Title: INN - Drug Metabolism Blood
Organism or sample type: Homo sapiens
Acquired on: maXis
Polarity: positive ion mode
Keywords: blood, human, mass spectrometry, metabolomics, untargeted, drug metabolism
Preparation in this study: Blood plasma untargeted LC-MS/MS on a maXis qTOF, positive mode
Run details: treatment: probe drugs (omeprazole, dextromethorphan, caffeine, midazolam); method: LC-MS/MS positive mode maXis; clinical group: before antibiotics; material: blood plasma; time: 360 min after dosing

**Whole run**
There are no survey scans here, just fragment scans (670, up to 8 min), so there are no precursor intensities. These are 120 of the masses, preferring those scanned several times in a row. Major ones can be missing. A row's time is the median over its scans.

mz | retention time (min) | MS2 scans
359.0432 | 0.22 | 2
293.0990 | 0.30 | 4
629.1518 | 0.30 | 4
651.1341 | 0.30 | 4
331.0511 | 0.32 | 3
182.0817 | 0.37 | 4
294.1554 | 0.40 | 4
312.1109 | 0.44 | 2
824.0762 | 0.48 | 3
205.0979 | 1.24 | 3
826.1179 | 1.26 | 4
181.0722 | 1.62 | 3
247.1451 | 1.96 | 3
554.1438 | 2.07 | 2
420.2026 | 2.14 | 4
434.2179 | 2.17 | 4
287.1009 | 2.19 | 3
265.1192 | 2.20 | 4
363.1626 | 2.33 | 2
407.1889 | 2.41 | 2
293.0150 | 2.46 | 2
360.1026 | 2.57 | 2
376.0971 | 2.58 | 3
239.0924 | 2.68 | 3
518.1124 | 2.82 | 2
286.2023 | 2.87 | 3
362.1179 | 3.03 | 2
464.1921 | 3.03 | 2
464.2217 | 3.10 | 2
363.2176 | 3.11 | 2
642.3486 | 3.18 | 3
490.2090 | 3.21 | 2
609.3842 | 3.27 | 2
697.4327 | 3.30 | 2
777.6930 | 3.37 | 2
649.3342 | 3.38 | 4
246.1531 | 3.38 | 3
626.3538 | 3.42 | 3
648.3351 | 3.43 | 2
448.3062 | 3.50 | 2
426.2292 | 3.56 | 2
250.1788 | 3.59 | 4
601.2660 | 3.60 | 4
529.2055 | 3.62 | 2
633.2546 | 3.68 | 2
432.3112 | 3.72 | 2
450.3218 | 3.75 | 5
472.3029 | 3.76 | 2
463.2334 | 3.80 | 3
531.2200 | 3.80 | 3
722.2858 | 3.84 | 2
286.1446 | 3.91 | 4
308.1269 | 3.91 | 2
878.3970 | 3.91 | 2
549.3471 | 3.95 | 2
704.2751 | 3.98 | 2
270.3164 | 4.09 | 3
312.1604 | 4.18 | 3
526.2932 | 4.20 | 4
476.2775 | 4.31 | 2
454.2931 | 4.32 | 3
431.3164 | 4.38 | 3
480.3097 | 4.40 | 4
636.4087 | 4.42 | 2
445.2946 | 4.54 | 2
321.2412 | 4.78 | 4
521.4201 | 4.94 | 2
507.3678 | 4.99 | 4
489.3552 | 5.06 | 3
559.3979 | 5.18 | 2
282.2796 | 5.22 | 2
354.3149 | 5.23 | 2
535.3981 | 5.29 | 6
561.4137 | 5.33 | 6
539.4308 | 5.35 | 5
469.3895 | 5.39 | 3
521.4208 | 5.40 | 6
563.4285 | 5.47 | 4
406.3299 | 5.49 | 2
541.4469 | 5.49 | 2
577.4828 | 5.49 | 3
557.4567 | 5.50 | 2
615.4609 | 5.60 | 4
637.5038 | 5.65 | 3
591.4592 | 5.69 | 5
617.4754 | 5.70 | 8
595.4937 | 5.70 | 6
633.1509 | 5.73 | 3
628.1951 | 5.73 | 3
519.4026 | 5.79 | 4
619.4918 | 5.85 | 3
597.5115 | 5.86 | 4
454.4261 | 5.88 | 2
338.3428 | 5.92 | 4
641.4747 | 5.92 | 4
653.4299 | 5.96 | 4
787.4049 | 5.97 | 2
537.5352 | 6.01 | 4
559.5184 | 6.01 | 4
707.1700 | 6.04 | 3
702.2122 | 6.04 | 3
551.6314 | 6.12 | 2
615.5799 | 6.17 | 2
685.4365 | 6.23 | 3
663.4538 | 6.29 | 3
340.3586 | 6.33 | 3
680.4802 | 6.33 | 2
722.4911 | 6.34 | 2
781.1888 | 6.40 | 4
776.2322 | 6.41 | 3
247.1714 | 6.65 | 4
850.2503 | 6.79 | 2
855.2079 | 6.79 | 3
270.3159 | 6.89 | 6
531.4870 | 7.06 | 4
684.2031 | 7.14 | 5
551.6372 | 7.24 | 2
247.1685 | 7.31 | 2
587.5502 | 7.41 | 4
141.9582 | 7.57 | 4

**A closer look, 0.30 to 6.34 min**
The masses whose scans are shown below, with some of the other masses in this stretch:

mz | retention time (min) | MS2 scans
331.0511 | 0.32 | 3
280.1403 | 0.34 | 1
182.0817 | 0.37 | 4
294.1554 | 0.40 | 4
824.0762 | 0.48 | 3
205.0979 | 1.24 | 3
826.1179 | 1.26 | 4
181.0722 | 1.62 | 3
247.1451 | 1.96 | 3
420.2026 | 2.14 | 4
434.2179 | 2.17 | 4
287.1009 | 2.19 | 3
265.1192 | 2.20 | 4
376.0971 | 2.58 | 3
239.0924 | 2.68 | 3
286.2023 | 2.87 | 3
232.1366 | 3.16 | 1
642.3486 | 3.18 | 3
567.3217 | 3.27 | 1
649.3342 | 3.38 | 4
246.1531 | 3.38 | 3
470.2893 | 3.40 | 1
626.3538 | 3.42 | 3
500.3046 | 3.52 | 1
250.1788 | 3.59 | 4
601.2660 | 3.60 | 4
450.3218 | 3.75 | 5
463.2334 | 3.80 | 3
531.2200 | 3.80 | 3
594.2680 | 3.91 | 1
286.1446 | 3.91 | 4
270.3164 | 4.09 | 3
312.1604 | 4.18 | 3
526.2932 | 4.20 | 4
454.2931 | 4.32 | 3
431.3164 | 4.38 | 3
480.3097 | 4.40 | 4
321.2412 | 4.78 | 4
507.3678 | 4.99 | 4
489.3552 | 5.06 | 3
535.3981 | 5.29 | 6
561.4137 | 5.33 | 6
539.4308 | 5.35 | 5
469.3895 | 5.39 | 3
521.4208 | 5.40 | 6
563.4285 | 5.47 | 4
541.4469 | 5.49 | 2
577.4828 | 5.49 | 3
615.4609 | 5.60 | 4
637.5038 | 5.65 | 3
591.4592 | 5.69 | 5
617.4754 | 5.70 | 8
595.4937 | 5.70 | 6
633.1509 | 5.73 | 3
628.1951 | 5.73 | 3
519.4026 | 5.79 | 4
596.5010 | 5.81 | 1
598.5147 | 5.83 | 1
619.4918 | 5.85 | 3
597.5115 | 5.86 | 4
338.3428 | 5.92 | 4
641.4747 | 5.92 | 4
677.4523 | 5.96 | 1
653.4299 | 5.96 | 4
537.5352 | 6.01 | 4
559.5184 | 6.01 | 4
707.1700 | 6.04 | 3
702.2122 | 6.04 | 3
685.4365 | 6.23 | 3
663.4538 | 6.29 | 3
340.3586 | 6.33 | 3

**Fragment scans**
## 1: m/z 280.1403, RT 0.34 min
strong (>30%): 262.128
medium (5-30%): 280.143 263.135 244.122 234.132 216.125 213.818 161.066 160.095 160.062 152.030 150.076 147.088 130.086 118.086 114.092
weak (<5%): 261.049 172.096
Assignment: Likely formula C11H21NO7 ([M+H]+, ion C11H22NO7+).
Candidates for C11H21NO7 [M+H]+, with the chance of each: N-(1-Deoxy-1-fructosyl)valine, CC(C)C(NCC1(O)OC(CO)C(O)C1O)C(=O)O 0.07 | CC(C)C(NC(C=O)C(O)C(O)C(O)CO)C(=O)O 0.07 | N-(1-deoxy-fructopyranos-1-yl)-valine betaine, CC(C)C(NCC1(O)OCC(O)C(O)C1O)C(=O)O 0.04 | something else 0.82

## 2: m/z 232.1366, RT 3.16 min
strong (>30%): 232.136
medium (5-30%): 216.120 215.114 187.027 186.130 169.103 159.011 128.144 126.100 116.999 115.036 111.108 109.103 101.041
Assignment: Precursor loses CH2O2 to 186.130. By mass alone: 128.144 C8H18N+. No formula scored well. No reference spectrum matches.

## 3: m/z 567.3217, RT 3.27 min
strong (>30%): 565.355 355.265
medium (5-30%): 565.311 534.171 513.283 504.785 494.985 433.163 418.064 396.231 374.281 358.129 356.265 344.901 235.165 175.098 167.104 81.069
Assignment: Ion formula probably C30H47O10+. A better scan would help confirm this.

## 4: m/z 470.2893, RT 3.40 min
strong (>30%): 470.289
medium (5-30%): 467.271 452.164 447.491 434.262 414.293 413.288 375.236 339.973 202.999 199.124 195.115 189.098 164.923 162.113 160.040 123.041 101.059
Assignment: The ion is C26H41NNaO5+. Another ion of the same compound would help confirm this.

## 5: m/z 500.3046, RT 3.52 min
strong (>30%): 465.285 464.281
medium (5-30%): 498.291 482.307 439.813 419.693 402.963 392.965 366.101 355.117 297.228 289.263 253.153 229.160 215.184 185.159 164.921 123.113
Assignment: Precursor loses 2 H2O to 464.281, C8H13NO5 to 297.228. Tentatively Taurodeoxycholic acid, CC(CCC(=O)NCCS(=O)(=O)O)C1CCC2C3CCC4CC(O)CCC4(C)C3CC(O)C12C or a related isomer (C26H45NO6S, [M+H]+). Likely class: Steroids and steroid derivatives.
Candidates for C26H45NO6S [M+H]+, with the chance of each: Taurodeoxycholic acid, CC(CCC(=O)NCCS(=O)(=O)O)C1CCC2C3CCC4CC(O)CCC4(C)C3CC(O)C12C 0.36 | something else 0.64

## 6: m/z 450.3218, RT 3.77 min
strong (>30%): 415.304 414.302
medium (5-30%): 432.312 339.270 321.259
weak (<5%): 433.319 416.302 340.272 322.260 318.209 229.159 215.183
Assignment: Glycoursodeoxycholic acid, CC(CCC(=O)NCC(=O)O)C1CCC2C3C(O)CC4CC(O)CCC4(C)C3CCC12C or a close isomer (C26H43NO5, [M+H]+).

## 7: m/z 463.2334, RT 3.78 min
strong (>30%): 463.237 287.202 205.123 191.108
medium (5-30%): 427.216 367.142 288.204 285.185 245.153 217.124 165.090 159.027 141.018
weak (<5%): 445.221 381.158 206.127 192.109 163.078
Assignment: The ion is C25H35O8+.

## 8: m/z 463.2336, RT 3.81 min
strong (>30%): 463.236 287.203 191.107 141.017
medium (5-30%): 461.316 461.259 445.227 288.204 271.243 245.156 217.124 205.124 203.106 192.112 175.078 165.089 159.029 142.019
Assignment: The ion is C25H35O8+.

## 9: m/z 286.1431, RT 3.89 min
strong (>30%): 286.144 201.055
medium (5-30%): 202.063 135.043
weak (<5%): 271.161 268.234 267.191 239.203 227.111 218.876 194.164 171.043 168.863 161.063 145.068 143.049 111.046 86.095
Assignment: The ion is C17H20NO3+.

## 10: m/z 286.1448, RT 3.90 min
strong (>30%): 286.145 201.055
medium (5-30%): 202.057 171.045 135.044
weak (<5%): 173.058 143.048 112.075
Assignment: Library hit: Piperine; C17H19NO3; [M+H]+; c1c(C=CC=CC(=O)N2CCCCC2)ccc2c1OCO2.

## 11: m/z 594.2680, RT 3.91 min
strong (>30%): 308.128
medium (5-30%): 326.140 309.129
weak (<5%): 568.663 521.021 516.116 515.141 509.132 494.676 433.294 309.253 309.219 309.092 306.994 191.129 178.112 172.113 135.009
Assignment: The ion is C34H38N2NaO6+. The selected precursor is its M+1 isotope peak.

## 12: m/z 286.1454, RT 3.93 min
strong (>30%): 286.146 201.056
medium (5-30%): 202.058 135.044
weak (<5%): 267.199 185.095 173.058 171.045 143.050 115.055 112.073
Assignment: [M+H]+ of Piperine (C17H19NO3); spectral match. O=C(C=CC=Cc1ccc2c(c1)OCO2)N1CCCCC1

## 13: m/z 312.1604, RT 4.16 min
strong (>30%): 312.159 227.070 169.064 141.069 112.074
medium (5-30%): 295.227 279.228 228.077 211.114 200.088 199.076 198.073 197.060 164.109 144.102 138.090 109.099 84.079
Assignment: The ion is C19H22NO3+. Likely class: Benzodioxoles.

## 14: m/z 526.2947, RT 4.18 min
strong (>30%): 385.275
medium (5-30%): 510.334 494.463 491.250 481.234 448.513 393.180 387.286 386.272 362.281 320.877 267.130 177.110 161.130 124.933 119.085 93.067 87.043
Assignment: Lipid: LPE 22:6 (C27H44NO7P, [M+H]+).

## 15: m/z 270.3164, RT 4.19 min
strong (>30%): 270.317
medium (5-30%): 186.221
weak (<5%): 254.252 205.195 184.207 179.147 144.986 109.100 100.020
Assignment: The ion is C18H40N+. Likely class: Organonitrogen compounds.

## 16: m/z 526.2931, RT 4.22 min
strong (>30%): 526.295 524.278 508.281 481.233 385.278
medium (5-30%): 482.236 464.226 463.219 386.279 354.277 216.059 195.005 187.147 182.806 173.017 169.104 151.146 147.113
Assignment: [M+H]+ of LPE 22:6, C27H44NO7P (rule-based lipid annotation).

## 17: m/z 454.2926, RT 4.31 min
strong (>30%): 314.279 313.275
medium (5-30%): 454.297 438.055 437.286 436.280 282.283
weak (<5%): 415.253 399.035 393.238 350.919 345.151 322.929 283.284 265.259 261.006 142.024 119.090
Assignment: Level 3: LPE 16:0 | C21H44NO7P | [M+H]+.

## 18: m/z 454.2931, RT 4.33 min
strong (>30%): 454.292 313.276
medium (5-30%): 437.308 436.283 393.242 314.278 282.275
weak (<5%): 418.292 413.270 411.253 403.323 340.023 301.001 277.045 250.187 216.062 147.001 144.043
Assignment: Level 3: LPE 16:0 | C21H44NO7P | [M+H]+.

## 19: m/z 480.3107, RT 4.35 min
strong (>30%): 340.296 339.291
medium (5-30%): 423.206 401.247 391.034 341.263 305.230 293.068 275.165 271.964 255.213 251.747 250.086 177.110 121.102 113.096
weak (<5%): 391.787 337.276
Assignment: LPE 18:1, C23H46NO7P, [M+H]+; lysophosphatidylethanolamine by its class-specific fragments.

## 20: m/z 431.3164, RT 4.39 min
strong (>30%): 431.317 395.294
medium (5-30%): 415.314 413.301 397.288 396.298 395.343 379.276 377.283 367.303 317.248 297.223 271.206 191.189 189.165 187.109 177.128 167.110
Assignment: The ion is C27H43O4+.

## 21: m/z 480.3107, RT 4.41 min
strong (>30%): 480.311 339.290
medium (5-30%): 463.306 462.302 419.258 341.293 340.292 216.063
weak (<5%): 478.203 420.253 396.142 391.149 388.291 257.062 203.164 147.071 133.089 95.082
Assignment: Lipid: LPE 18:1 (C23H46NO7P, [M+H]+).

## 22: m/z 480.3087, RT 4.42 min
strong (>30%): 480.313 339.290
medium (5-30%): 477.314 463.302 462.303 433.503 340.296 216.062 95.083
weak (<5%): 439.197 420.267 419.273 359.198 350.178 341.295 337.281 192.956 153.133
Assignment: LPE 18:1, C23H46NO7P, [M+H]+; lysophosphatidylethanolamine by its class-specific fragments.

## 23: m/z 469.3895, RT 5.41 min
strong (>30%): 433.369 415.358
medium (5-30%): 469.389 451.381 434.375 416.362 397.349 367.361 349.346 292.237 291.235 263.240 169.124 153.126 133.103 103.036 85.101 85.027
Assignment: Ion formula probably C28H53O5+.

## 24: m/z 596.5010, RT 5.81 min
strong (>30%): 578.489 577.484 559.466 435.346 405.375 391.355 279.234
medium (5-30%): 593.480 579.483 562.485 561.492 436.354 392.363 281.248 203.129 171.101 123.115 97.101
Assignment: By mass alone: 97.101 C7H13+. Ranked ion formulas (unconfirmed): C34H66N3O5+, score 0.12. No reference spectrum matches.

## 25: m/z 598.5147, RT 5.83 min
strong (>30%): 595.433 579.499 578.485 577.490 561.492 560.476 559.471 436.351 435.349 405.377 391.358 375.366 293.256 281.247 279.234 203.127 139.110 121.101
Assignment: Ion formula probably C36H69O6+. The selected precursor is its M+1 isotope peak.

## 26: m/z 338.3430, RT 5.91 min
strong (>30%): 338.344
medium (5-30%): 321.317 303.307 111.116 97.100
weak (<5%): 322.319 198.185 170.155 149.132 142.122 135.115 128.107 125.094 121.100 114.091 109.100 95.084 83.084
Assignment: Likely formula C22H43NO ([M+H]+, ion C22H44NO+).

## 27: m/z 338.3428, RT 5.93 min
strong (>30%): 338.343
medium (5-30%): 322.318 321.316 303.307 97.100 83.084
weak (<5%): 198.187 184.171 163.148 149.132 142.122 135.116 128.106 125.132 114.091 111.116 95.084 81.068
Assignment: FA 22:1 amide, C22H43NO, [M+H]+ (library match). The chain is known only by its carbons and double bonds.

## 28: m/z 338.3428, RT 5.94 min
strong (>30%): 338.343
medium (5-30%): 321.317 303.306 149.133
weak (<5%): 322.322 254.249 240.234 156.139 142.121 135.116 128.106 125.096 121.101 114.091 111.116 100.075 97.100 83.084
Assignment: [M+H]+ of FA 22:1 amide, C22H43NO.

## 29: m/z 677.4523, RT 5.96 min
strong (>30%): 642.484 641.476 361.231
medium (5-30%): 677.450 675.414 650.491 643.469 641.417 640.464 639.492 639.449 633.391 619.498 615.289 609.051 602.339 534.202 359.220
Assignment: Precursor loses H2S to 643.469, HCl to 641.476. No formula scored well. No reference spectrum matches.

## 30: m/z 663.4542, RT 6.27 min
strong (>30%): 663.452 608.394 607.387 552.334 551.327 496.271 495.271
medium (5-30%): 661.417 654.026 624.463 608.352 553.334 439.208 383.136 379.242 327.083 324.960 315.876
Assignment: Formula C42H63O4P, ion [M+H]+. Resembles Tris(2,4-di-tert-butylphenyl)phosphate (CC(C)(C)c1ccc(OP(=O)(Oc2ccc(C(C)(C)C)cc2C(C)(C)C)Oc2ccc(C(C)(C)C)cc2C(C)(C)C)c(C(C)(C)C)c1) but not peak for peak; possibly an isomer.

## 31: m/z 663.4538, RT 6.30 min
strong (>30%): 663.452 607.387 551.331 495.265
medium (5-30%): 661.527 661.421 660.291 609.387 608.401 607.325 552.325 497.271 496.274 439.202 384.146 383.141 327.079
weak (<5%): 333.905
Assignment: Formula C42H63O4P, ion [M+H]+. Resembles Tris(2,4-di-tert-butylphenyl)phosphate (c1cc(OP(=O)(Oc2ccc(C(C)(C)C)cc2C(C)(C)C)Oc2ccc(C(C)(C)C)cc2C(C)(C)C)c(C(C)(C)C)cc1C(C)(C)C) but not peak for peak; possibly an isomer.

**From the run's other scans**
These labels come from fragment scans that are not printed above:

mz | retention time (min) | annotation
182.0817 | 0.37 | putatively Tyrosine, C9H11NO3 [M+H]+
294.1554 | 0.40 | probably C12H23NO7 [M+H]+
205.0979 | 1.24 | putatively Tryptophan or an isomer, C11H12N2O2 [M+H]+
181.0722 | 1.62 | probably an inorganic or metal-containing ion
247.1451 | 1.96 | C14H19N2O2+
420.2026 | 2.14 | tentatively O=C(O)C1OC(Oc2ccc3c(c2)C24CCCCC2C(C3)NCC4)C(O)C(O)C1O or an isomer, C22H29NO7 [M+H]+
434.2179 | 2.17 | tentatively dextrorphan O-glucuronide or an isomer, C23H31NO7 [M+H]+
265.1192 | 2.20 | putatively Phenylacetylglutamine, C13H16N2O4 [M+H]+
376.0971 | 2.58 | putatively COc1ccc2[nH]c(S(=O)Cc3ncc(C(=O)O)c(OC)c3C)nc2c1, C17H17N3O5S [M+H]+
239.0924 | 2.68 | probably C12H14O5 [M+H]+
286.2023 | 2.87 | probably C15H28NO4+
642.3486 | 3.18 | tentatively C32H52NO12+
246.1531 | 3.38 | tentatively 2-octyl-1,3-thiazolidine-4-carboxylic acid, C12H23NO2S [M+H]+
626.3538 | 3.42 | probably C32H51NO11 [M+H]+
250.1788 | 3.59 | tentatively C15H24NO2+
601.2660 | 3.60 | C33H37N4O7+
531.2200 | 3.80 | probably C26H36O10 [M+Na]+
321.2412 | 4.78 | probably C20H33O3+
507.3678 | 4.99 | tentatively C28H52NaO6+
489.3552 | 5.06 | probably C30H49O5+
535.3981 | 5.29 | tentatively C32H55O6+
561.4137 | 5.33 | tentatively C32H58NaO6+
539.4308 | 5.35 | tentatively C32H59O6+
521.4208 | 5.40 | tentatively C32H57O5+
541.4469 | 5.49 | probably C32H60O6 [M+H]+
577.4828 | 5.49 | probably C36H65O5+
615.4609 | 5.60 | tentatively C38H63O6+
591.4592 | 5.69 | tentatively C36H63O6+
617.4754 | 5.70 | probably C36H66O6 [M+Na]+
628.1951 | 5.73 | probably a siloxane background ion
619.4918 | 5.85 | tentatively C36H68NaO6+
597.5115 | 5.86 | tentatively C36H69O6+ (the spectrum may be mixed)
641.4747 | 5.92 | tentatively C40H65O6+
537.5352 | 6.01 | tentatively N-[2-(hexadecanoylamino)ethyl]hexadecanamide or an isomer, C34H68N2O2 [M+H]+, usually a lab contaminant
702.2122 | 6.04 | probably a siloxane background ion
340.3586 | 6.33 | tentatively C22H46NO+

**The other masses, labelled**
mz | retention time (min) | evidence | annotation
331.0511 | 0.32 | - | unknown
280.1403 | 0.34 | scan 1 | probably C11H21NO7 [M+H]+
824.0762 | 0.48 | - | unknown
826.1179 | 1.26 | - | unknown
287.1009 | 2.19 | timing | probably [M+Na]+ of the molecule that gives 265.1192 (putatively Phenylacetylglutamine)
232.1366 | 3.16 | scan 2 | unknown
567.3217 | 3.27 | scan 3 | tentatively C30H47O10+
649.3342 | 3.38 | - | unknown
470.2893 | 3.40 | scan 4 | probably C26H41NNaO5+
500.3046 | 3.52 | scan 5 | tentatively Taurodeoxycholic acid or an isomer, C26H45NO6S [M+H]+
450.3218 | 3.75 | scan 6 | Glycoursodeoxycholic acid or an isomer, C26H43NO5 [M+H]+
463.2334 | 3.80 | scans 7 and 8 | C25H35O8+
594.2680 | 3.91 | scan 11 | perhaps an isotope peak of C34H38N2NaO6+
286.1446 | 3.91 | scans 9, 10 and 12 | putatively Piperine, C17H19NO3 [M+H]+
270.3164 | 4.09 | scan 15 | C18H40N+
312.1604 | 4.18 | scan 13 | C19H22NO3+
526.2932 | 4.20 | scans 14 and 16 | LPE 22:6, C27H44NO7P [M+H]+
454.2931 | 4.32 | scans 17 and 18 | LPE 16:0, C21H44NO7P [M+H]+
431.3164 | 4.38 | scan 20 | C27H43O4+
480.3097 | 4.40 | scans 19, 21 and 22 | LPE 18:1, C23H46NO7P [M+H]+
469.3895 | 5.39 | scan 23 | tentatively C28H53O5+
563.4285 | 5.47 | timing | probably [M+Na]+ of the molecule that gives 541.4469 (C32H60O6)
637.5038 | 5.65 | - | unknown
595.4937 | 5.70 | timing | probably [M+H]+ of the molecule that gives 617.4754 (C36H66O6)
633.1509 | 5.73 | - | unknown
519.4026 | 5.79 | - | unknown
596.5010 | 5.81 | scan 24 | unknown
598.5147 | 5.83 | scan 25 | perhaps an isotope peak of C36H69O6+
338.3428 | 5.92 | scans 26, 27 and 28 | putatively FA 22:1 amide, C22H43NO [M+H]+, usually a lab contaminant
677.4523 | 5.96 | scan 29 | unknown
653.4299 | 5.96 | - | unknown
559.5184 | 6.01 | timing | probably [M+Na]+ of the molecule that gives 537.5352 (tentatively N-[2-(hexadecanoylamino)ethyl]hexadecanamide or an isomer), usually a lab contaminant
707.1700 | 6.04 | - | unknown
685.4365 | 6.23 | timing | probably [M+Na]+ of the molecule that gives 663.4538 (tentatively Tris(2,4-di-tert-butylphenyl)phosphate or an isomer), usually a lab contaminant
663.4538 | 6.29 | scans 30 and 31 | tentatively Tris(2,4-di-tert-butylphenyl)phosphate or an isomer, C42H63O4P [M+H]+, usually a lab contaminant

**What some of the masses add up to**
- At 2.20 min, 2 masses probably come from one molecule, putatively Phenylacetylglutamine (C13H16N2O4): 265.1192 [M+H]+ and 287.1009 [M+Na]+.
- At 5.49 min, 2 masses probably come from one molecule, C32H60O6: 541.4469 [M+H]+ and 563.4285 [M+Na]+.
- At 5.70 min, 2 masses probably come from one molecule, C36H66O6: 617.4754 [M+Na]+ and 595.4937 [M+H]+.
- At 6.01 min, 2 masses probably come from one molecule, tentatively N-[2-(hexadecanoylamino)ethyl]hexadecanamide or an isomer (C34H68N2O2), usually a lab contaminant: 537.5352 [M+H]+ and 559.5184 [M+Na]+.
- At 6.29 min, 2 masses probably come from one molecule, tentatively Tris(2,4-di-tert-butylphenyl)phosphate or an isomer (C42H63O4P), usually a lab contaminant: 663.4538 [M+H]+ and 685.4365 [M+Na]+.